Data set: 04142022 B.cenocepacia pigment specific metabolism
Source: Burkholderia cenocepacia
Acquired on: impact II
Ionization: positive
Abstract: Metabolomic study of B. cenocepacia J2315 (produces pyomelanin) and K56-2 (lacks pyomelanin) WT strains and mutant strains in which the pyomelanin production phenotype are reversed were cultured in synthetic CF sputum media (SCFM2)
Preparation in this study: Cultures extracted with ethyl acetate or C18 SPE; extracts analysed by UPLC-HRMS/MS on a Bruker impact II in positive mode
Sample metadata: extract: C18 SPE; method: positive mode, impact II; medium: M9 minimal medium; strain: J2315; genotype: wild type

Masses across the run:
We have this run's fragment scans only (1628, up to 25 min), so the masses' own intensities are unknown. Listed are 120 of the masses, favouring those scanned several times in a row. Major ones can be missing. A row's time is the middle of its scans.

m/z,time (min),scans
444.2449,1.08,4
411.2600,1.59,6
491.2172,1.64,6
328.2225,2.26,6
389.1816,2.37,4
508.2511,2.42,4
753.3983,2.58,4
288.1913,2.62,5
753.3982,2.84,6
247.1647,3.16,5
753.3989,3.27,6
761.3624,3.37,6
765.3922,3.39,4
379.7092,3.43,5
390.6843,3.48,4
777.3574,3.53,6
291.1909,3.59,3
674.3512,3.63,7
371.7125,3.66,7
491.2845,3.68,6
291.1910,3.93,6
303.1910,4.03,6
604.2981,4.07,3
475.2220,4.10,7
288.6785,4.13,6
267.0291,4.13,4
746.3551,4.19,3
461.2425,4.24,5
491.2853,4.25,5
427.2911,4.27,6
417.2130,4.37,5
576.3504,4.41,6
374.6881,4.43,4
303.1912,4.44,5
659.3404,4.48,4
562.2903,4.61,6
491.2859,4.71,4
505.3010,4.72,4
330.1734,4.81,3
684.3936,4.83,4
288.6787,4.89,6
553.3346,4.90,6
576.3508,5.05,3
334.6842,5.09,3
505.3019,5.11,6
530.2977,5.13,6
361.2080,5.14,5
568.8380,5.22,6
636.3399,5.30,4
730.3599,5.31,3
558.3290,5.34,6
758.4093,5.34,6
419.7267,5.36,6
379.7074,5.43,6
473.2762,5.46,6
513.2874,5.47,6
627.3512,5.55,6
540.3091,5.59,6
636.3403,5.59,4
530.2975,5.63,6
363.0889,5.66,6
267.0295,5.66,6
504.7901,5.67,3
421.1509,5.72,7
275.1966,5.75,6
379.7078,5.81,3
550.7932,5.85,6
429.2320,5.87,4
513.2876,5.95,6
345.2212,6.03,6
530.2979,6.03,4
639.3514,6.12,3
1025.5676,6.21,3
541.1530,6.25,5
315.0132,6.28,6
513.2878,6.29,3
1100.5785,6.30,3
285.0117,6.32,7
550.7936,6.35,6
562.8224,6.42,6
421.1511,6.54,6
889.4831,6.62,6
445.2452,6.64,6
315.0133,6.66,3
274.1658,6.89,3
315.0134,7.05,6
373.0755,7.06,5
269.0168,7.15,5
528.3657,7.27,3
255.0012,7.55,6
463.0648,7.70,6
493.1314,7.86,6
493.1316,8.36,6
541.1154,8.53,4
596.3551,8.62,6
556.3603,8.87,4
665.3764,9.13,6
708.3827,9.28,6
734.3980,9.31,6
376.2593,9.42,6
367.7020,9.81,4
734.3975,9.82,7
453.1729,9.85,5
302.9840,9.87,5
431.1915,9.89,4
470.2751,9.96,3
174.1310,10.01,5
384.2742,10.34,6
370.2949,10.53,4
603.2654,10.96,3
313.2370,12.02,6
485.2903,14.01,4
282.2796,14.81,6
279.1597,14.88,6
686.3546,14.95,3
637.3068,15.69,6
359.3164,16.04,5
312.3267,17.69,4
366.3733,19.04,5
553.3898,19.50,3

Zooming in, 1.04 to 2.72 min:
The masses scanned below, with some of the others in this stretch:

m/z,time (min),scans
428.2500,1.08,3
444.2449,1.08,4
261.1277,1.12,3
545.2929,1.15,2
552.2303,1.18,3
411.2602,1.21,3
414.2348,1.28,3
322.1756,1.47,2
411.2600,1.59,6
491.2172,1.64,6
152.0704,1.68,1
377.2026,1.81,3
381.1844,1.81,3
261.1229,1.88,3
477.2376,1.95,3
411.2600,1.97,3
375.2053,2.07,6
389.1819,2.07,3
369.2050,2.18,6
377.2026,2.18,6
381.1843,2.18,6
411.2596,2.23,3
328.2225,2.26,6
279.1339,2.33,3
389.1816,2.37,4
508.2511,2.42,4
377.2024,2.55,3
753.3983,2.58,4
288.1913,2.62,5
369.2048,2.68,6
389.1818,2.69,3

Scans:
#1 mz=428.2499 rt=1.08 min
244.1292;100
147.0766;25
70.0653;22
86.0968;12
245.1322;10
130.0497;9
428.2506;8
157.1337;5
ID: C19H34N5O6+; most likely C19H33N5O6 as [M+H]+. No structure assigned. (p = 0.99). Likely class: Polypeptides.
Peaks:
70.0653: C4H8N+
86.0968: C5H12N+
130.0497: C5H8NO3+
147.0766: C5H11N2O3+
157.1337: C8H17N2O+
244.1292: C10H18N3O4+ (loss of C9H16N2O2)
428.2506: precursor
Chance of each structure for C19H33N5O6 [M+H]+:
CCC(C)C(NC(=O)C(C)N)C(=O)N1CCCC1C(=O)NC(CCC(N)=O)C(=O)O (in silico): 10%
CC(C)CC(NC(=O)C(C)N)C(=O)N1CCCC1C(=O)NC(CCC(N)=O)C(=O)O (in silico): 7%
something else: 83%

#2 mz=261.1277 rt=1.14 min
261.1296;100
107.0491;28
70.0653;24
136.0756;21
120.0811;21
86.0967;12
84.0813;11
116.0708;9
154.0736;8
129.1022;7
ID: By mass alone: 116.0708 C5H10NO2+, 86.0967 C5H12N+, 84.0813 C5H10N+, 70.0653 C4H8N+. Ranked ion formulas (unconfirmed): C11H21N2O3S+, score 0.24. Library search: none.

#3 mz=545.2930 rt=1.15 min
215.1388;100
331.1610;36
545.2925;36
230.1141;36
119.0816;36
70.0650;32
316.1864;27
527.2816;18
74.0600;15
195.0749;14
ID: C23H41N6O9+; most likely C23H40N6O9 as [M+H]+. No structure assigned. (p = 0.95). Likely class: Carboxylic acids and derivatives.
Peaks:
70.0650: C4H8N+
74.0600: C3H8NO+
119.0816: C4H11N2O2+
215.1388: C10H19N2O3+
230.1141: C9H16N3O4+
316.1864: C14H26N3O5+
331.1610: C13H23N4O6+
527.2816: C23H39N6O8+ (loss of H2O)
545.2925: precursor
Chance of each structure for C23H40N6O9 [M+H]+:
CC(C)C(NC(=O)C1CCCN1C(=O)C(NC(=O)C(CCC(N)=O)NC(=O)C(N)C(C)O)C(C)O)C(=O)O (in silico): 22%
something else: 78%

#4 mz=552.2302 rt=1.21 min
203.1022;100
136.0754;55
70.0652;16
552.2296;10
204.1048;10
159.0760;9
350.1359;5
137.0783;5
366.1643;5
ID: Tentatively CC(NC(=O)C(N)CC(=O)O)C(=O)NC(Cc1ccc(O)cc1)C(=O)N1CCCC1C(=O)NC(CO)C(=O)O or a related isomer (C24H33N5O10, [M+H]+). (p = 0.52). Likely class: Polypeptides.
Peaks:
70.0652: C4H8N+
136.0754: C8H10NO+
159.0760: C6H11N2O3+
203.1022: C8H15N2O4+
350.1359: C16H20N3O6+
552.2296: precursor
Chance of each structure for C24H33N5O10 [M+H]+:
CC(NC(=O)C(N)CC(=O)O)C(=O)NC(Cc1ccc(O)cc1)C(=O)N1CCCC1C(=O)NC(CO)C(=O)O: 24%
NCC(=O)NC(CCC(=O)O)C(=O)NC(Cc1ccc(O)cc1)C(=O)N1CCCC1C(=O)NC(CO)C(=O)O (in silico): 3%
something else: 73%

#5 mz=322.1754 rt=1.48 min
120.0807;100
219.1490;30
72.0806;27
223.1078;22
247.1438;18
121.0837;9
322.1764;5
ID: Likely Val-Phe-Gly, CC(C)C(N)C(=O)NC(Cc1ccccc1)C(=O)NCC(=O)O or a close isomer (C16H23N3O4, [M+H]+). (p = 0.77). Likely class: Polypeptides.
Peaks:
72.0806: C4H10N+
120.0807: C8H10N+
219.1490: C13H19N2O+ (loss of C3H5NO3)
223.1078: C11H15N2O3+ (loss of C5H9NO)
247.1438: C14H19N2O2+ (loss of C2H5NO2)
322.1764: precursor

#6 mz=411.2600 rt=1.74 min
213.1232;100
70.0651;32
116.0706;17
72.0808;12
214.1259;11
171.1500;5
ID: Likely CC(C)C(N)C(=O)NC(C(=O)N1CCCC1C(=O)N1CCCC1C(=O)O)C(C)C or a close isomer (C20H34N4O5, [M+H]+). (p = 0.76).
Peaks:
70.0651: C4H8N+
72.0808: C4H10N+
116.0706: C5H10NO2+
171.1500: C9H19N2O+
213.1232: C10H17N2O3+ (loss of C10H18N2O2)

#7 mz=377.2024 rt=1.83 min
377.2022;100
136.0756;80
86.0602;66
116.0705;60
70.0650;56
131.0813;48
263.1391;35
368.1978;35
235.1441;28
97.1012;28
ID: By mass alone: 131.0813 C5H11N2O2+, 116.0705 C5H10NO2+, 97.1012 C7H13+, 86.0602 C4H8NO+, 70.0650 C4H8N+. Formula: undetermined. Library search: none.

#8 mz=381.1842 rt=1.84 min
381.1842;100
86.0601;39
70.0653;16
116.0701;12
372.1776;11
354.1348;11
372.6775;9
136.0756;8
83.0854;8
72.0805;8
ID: By mass alone: 116.0701 C5H10NO2+, 86.0601 C4H8NO+, 83.0854 C6H11+, 72.0805 C4H10N+, 70.0653 C4H8N+. Ranked ion formulas (unconfirmed): C19H29N2O4S+, score 0.11. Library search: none.

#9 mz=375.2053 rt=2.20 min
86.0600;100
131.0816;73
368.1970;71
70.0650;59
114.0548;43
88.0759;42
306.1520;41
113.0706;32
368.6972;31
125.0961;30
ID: By mass alone: 131.0816 C5H11N2O2+, 114.0548 C5H8NO2+, 113.0706 C5H9N2O+, 88.0759 C4H10NO+, 86.0600 C4H8NO+, 70.0650 C4H8N+. Formula: undetermined. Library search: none.

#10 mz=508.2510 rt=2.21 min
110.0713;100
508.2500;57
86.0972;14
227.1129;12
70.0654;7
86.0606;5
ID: Composition C22H34N7O7+; not identified further. A better scan would help confirm this. (p = 0.92).
Peaks:
70.0654: C4H8N+
86.0606: C4H8NO+
86.0972: C5H12N+
110.0713: C5H8N3+
227.1129: C8H19O7+
508.2500: precursor

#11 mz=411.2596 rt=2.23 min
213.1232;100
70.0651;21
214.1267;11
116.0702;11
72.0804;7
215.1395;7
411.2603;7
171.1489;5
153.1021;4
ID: Likely CC(C)C(N)C(=O)NC(C(=O)N1CCCC1C(=O)N1CCCC1C(=O)O)C(C)C or a close isomer (C20H34N4O5, [M+H]+). (p = 0.76). Likely class: Polypeptides.
Peaks:
70.0651: C4H8N+
72.0804: C4H10N+
116.0702: C5H10NO2+
153.1021: C8H13N2O+
171.1489: C9H19N2O+
213.1232: C10H17N2O3+ (loss of C10H18N2O2)
215.1395: C10H19N2O3+ (loss of C10H16N2O2)
411.2603: precursor

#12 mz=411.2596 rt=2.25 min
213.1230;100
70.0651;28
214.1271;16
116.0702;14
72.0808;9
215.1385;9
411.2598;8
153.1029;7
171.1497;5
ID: Likely CC(C)C(N)C(=O)NC(C(=O)N1CCCC1C(=O)N1CCCC1C(=O)O)C(C)C or a close isomer (C20H34N4O5, [M+H]+). (p = 0.76). Likely class: Polypeptides.
Peaks:
70.0651: C4H8N+
72.0808: C4H10N+
116.0702: C5H10NO2+
153.1029: C8H13N2O+
171.1497: C9H19N2O+
213.1230: C10H17N2O3+ (loss of C10H18N2O2)
215.1385: C10H19N2O3+ (loss of C10H16N2O2)
411.2598: precursor

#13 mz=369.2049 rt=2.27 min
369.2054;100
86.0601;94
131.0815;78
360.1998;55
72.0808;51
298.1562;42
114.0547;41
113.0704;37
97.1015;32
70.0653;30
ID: By mass alone: 131.0815 C5H11N2O2+, 114.0547 C5H8NO2+, 113.0704 C5H9N2O+, 97.1015 C7H13+, 86.0601 C4H8NO+, 72.0808 C4H10N+, 70.0653 C4H8N+. Formula: undetermined. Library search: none.

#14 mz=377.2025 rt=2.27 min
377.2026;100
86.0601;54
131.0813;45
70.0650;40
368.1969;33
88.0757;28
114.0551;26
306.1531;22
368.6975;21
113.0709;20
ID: By mass alone: 131.0813 C5H11N2O2+, 114.0551 C5H8NO2+, 113.0709 C5H9N2O+, 88.0757 C4H10NO+, 86.0601 C4H8NO+, 70.0650 C4H8N+. Ranked ion formulas (unconfirmed): C15H29N4O7+, score 0.15. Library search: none.

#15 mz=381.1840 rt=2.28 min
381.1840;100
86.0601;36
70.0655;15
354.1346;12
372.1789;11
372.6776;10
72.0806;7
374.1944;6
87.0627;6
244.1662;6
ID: By mass alone: 86.0601 C4H8NO+, 72.0806 C4H10N+, 70.0655 C4H8N+. Formula: undetermined. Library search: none.

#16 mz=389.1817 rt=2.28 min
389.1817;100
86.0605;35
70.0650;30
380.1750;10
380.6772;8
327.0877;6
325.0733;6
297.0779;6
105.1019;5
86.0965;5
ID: By mass alone: 105.1019 C4H13N2O+, 86.0965 C5H12N+, 86.0605 C4H8NO+, 70.0650 C4H8N+. Ranked ion formulas (unconfirmed): C19H25N4O5+, score 0.14. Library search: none.

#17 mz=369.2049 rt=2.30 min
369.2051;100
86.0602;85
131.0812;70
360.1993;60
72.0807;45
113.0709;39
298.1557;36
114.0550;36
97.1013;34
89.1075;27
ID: By mass alone: 131.0812 C5H11N2O2+, 114.0550 C5H8NO2+, 113.0709 C5H9N2O+, 97.1013 C7H13+, 89.1075 C4H13N2+, 86.0602 C4H8NO+, 72.0807 C4H10N+. Formula: undetermined. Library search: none.

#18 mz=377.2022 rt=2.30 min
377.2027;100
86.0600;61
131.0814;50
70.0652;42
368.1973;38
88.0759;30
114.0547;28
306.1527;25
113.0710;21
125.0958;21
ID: By mass alone: 131.0814 C5H11N2O2+, 114.0547 C5H8NO2+, 113.0710 C5H9N2O+, 88.0759 C4H10NO+, 86.0600 C4H8NO+, 70.0652 C4H8N+. Formula: undetermined. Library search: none.

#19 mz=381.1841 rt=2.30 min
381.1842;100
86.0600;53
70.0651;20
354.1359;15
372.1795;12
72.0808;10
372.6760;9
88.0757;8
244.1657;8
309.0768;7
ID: By mass alone: 88.0757 C4H10NO+, 86.0600 C4H8NO+, 72.0808 C4H10N+, 70.0651 C4H8N+. Formula: undetermined. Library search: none.

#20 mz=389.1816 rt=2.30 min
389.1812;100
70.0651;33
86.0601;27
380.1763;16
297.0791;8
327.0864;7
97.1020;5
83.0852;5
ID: By mass alone: 97.1020 C7H13+, 86.0601 C4H8NO+, 83.0852 C6H11+, 70.0651 C4H8N+. Formula: undetermined. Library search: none.

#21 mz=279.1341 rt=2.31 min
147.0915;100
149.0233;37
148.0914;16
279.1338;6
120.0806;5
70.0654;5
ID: Likely alpha-ribazole, Cc1cc2ncn(C3OC(CO)C(O)C3O)c2cc1C (C14H18N2O4, [M+H]+). (p = 0.80). Likely class: Nucleoside and nucleotide analogues.
Peaks:
70.0654: C4H8N+
120.0806: C8H10N+ (loss of C6H9NO4)
147.0915: C9H11N2+ (*n1cnc2cc(C)c(C)cc21)
149.0233: C8H5O3+ (loss of C6H14N2O)
279.1338: precursor
Chance of each structure for C14H18N2O4 [M+H]+:
alpha-ribazole, Cc1cc2ncn(C3OC(CO)C(O)C3O)c2cc1C: 80%
something else: 20%

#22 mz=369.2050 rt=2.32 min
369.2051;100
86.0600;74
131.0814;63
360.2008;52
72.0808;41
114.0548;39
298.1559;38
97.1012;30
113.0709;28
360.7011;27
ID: By mass alone: 131.0814 C5H11N2O2+, 114.0548 C5H8NO2+, 113.0709 C5H9N2O+, 97.1012 C7H13+, 86.0600 C4H8NO+, 72.0808 C4H10N+. Formula: undetermined. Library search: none.

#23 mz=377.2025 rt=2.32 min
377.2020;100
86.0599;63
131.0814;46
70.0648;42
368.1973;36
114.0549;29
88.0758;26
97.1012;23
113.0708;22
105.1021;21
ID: By mass alone: 131.0814 C5H11N2O2+, 114.0549 C5H8NO2+, 113.0708 C5H9N2O+, 105.1021 C4H13N2O+, 97.1012 C7H13+, 88.0758 C4H10NO+, 86.0599 C4H8NO+, 70.0648 C4H8N+. Formula: undetermined. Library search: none.

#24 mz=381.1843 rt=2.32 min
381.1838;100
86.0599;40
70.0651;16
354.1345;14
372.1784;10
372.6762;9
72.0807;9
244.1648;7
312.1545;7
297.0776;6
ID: By mass alone: 86.0599 C4H8NO+, 72.0807 C4H10N+, 70.0651 C4H8N+. Formula: undetermined. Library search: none.

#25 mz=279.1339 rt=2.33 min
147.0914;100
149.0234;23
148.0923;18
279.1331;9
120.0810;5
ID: Likely alpha-ribazole, Cc1cc2ncn(C3OC(CO)C(O)C3O)c2cc1C (C14H18N2O4, [M+H]+). (p = 0.80). Likely class: Nucleoside and nucleotide analogues.
Peaks:
120.0810: C8H10N+ (loss of C6H9NO4)
147.0914: C9H11N2+ (*n1cnc2cc(C)c(C)cc21)
149.0234: C8H5O3+ (loss of C6H14N2O)
279.1331: precursor
Chance of each structure for C14H18N2O4 [M+H]+:
alpha-ribazole, Cc1cc2ncn(C3OC(CO)C(O)C3O)c2cc1C: 80%
something else: 20%

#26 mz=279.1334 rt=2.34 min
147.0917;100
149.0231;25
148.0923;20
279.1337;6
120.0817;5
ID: Likely alpha-ribazole, Cc1cc2ncn(C3OC(CO)C(O)C3O)c2cc1C (C14H18N2O4, [M+H]+). (p = 0.80). Likely class: Nucleoside and nucleotide analogues.
Peaks:
120.0817: C8H10N+ (loss of C6H9NO4)
147.0917: C9H11N2+ (*n1cnc2cc(C)c(C)cc21)
149.0231: C8H5O3+ (loss of C6H14N2O)
279.1337: precursor
Chance of each structure for C14H18N2O4 [M+H]+:
alpha-ribazole, Cc1cc2ncn(C3OC(CO)C(O)C3O)c2cc1C: 80%
something else: 20%

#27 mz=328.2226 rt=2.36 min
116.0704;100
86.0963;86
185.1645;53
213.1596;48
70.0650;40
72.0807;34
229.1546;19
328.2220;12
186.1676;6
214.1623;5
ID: C16H30N3O4+; most likely C16H29N3O4 as [M+H]+. No structure assigned. (p = 0.99). Likely class: Carboxylic acids and derivatives.
Peaks:
70.0650: C4H8N+
72.0807: C4H10N+
86.0963: C5H12N+
116.0704: C5H10NO2+
185.1645: C10H21N2O+ (loss of C6H9NO3)
213.1596: C11H21N2O2+ (loss of C5H9NO2)
229.1546: C11H21N2O3+ (loss of C5H9NO)
328.2220: precursor
Chance of each structure for C16H29N3O4 [M+H]+:
Ile-Val-Pro, CCC(C)C(N)C(=O)NC(C(=O)N1CCCC1C(=O)O)C(C)C: 10%
Val-Ile-Pro, CCC(C)C(NC(=O)C(N)C(C)C)C(=O)N1CCCC1C(=O)O: 8%
Leu-Val-Pro, CC(C)CC(N)C(=O)NC(C(=O)N1CCCC1C(=O)O)C(C)C: 6%
Val-Leu-Pro, CC(C)CC(NC(=O)C(N)C(C)C)C(=O)N1CCCC1C(=O)O: 4%
something else: 72%

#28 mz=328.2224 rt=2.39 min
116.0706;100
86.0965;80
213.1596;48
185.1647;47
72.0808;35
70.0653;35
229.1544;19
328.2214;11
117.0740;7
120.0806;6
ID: C16H30N3O4+; most likely C16H29N3O4 as [M+H]+. No structure assigned. (p = 0.99). Likely class: Carboxylic acids and derivatives.
Peaks:
70.0653: C4H8N+
72.0808: C4H10N+
86.0965: C5H12N+
116.0706: C5H10NO2+
120.0806: C8H10N+
185.1647: C10H21N2O+ (loss of C6H9NO3)
213.1596: C11H21N2O2+ (loss of C5H9NO2)
229.1544: C11H21N2O3+ (loss of C5H9NO)
328.2214: precursor
Chance of each structure for C16H29N3O4 [M+H]+:
Ile-Val-Pro, CCC(C)C(N)C(=O)NC(C(=O)N1CCCC1C(=O)O)C(C)C: 10%
Val-Ile-Pro, CCC(C)C(NC(=O)C(N)C(C)C)C(=O)N1CCCC1C(=O)O: 8%
Leu-Val-Pro, CC(C)CC(N)C(=O)NC(C(=O)N1CCCC1C(=O)O)C(C)C: 6%
Val-Leu-Pro, CC(C)CC(NC(=O)C(N)C(C)C)C(=O)N1CCCC1C(=O)O: 4%
something else: 72%

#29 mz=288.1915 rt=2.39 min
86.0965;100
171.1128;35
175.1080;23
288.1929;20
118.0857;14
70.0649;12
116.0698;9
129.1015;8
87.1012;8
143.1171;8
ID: Tentatively Ile-Gly-Val, CCC(C)C(N)C(=O)NCC(=O)NC(C(=O)O)C(C)C or a related isomer (C13H25N3O4, [M+H]+). (p = 0.55).
Peaks:
70.0649: C4H8N+
86.0965: C5H12N+
116.0698: C5H10NO2+ (loss of C8H16N2O2)
118.0857: C5H12NO2+ (loss of C8H14N2O2)
129.1015: C6H13N2O+ (loss of C7H13NO3)
171.1128: C8H15N2O2+ (loss of C5H11NO2)
175.1080: C7H15N2O3+ (loss of C6H11NO)
288.1929: precursor

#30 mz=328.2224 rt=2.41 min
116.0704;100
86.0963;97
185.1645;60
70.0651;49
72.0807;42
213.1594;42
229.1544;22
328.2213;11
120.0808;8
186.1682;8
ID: C16H30N3O4+; most likely C16H29N3O4 as [M+H]+. No structure assigned. (p = 0.99).
Peaks:
70.0651: C4H8N+
72.0807: C4H10N+
86.0963: C5H12N+
116.0704: C5H10NO2+
120.0808: C8H10N+
185.1645: C10H21N2O+ (loss of C6H9NO3)
213.1594: C11H21N2O2+ (loss of C5H9NO2)
229.1544: C11H21N2O3+ (loss of C5H9NO)
328.2213: precursor
Chance of each structure for C16H29N3O4 [M+H]+:
Ile-Val-Pro, CCC(C)C(N)C(=O)NC(C(=O)N1CCCC1C(=O)O)C(C)C: 10%
Val-Ile-Pro, CCC(C)C(NC(=O)C(N)C(C)C)C(=O)N1CCCC1C(=O)O: 8%
Leu-Val-Pro, CC(C)CC(N)C(=O)NC(C(=O)N1CCCC1C(=O)O)C(C)C: 6%
Val-Leu-Pro, CC(C)CC(NC(=O)C(N)C(C)C)C(=O)N1CCCC1C(=O)O: 4%
something else: 72%

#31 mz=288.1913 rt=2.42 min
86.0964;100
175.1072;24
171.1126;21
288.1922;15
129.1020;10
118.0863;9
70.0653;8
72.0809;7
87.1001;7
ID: Tentatively Ile-Gly-Val, CCC(C)C(N)C(=O)NCC(=O)NC(C(=O)O)C(C)C or a related isomer (C13H25N3O4, [M+H]+). (p = 0.56). Likely class: Polypeptides.
Peaks:
70.0653: C4H8N+
72.0809: C4H10N+
86.0964: C5H12N+
118.0863: C5H12NO2+ (loss of C8H14N2O2)
129.1020: C6H13N2O+ (loss of C7H13NO3)
171.1126: C8H15N2O2+ (loss of C5H11NO2)
175.1072: C7H15N2O3+ (loss of C6H11NO)
288.1922: precursor

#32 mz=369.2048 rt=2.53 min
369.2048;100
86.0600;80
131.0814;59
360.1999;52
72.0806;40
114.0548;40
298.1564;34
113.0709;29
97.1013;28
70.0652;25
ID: By mass alone: 131.0814 C5H11N2O2+, 114.0548 C5H8NO2+, 113.0709 C5H9N2O+, 97.1013 C7H13+, 86.0600 C4H8NO+, 72.0806 C4H10N+, 70.0652 C4H8N+. Formula: undetermined. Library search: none.

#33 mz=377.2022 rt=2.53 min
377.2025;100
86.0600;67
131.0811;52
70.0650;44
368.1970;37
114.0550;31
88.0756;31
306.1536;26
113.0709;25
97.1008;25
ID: By mass alone: 131.0811 C5H11N2O2+, 114.0550 C5H8NO2+, 113.0709 C5H9N2O+, 97.1008 C7H13+, 88.0756 C4H10NO+, 86.0600 C4H8NO+, 70.0650 C4H8N+. Formula: undetermined. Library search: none.

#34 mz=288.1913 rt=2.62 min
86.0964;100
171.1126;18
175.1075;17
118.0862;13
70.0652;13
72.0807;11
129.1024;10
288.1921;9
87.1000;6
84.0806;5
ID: Tentatively Ile-Gly-Val, CCC(C)C(N)C(=O)NCC(=O)NC(C(=O)O)C(C)C or a related isomer (C13H25N3O4, [M+H]+). (p = 0.55). Likely class: Polypeptides.
Peaks:
70.0652: C4H8N+
72.0807: C4H10N+
84.0806: C5H10N+
86.0964: C5H12N+
118.0862: C5H12NO2+ (loss of C8H14N2O2)
129.1024: C6H13N2O+ (loss of C7H13NO3)
171.1126: C8H15N2O2+ (loss of C5H11NO2)
175.1075: C7H15N2O3+ (loss of C6H11NO)
288.1921: precursor

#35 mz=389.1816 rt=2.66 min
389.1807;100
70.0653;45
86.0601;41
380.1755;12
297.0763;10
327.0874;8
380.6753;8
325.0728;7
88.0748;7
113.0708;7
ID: By mass alone: 113.0708 C5H9N2O+, 86.0601 C4H8NO+, 70.0653 C4H8N+. Ranked ion formulas (unconfirmed): C19H25N4O5+, score 0.11. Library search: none.

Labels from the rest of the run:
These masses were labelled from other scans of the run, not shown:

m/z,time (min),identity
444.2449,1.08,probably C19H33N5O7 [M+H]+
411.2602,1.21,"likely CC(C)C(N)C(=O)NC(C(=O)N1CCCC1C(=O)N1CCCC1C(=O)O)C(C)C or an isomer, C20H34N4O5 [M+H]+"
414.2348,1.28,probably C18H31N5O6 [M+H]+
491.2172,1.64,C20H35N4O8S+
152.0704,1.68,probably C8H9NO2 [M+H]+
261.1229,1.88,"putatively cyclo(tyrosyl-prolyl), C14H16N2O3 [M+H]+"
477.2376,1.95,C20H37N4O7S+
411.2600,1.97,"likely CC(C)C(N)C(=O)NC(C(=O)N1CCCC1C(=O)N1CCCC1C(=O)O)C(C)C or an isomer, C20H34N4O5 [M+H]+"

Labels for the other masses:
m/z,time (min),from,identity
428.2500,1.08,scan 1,probably C19H33N5O6 [M+H]+
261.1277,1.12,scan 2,no label
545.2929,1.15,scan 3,probably C23H40N6O9 [M+H]+
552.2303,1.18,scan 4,"tentatively CC(NC(=O)C(N)CC(=O)O)C(=O)NC(Cc1ccc(O)cc1)C(=O)N1CCCC1C(=O)NC(CO)C(=O)O or an isomer, C24H33N5O10 [M+H]+"
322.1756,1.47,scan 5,"likely Val-Phe-Gly or an isomer, C16H23N3O4 [M+H]+"
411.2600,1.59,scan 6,"likely CC(C)C(N)C(=O)NC(C(=O)N1CCCC1C(=O)N1CCCC1C(=O)O)C(C)C or an isomer, C20H34N4O5 [M+H]+"
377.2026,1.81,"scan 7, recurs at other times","no label (perhaps background, or a peak's tail)"
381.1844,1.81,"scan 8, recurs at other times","no label (perhaps background, or a peak's tail)"
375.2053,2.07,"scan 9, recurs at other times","no label (perhaps background, or a peak's tail)"
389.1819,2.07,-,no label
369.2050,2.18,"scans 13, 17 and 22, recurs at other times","no label (perhaps background, or a peak's tail)"
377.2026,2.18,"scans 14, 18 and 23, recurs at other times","no label (perhaps background, or a peak's tail)"
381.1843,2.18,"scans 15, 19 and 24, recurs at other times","no label (perhaps background, or a peak's tail)"
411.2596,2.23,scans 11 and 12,"likely CC(C)C(N)C(=O)NC(C(=O)N1CCCC1C(=O)N1CCCC1C(=O)O)C(C)C or an isomer, C20H34N4O5 [M+H]+"
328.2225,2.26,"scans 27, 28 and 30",probably C16H29N3O4 [M+H]+
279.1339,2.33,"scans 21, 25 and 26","likely alpha-ribazole, C14H18N2O4 [M+H]+"
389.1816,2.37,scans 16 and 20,no label
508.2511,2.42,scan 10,probably C22H34N7O7+
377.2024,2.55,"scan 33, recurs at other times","no label (perhaps background, or a peak's tail)"
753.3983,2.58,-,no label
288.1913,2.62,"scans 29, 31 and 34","tentatively Ile-Gly-Val or an isomer, C13H25N3O4 [M+H]+"
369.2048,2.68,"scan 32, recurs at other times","no label (perhaps background, or a peak's tail)"
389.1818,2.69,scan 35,no label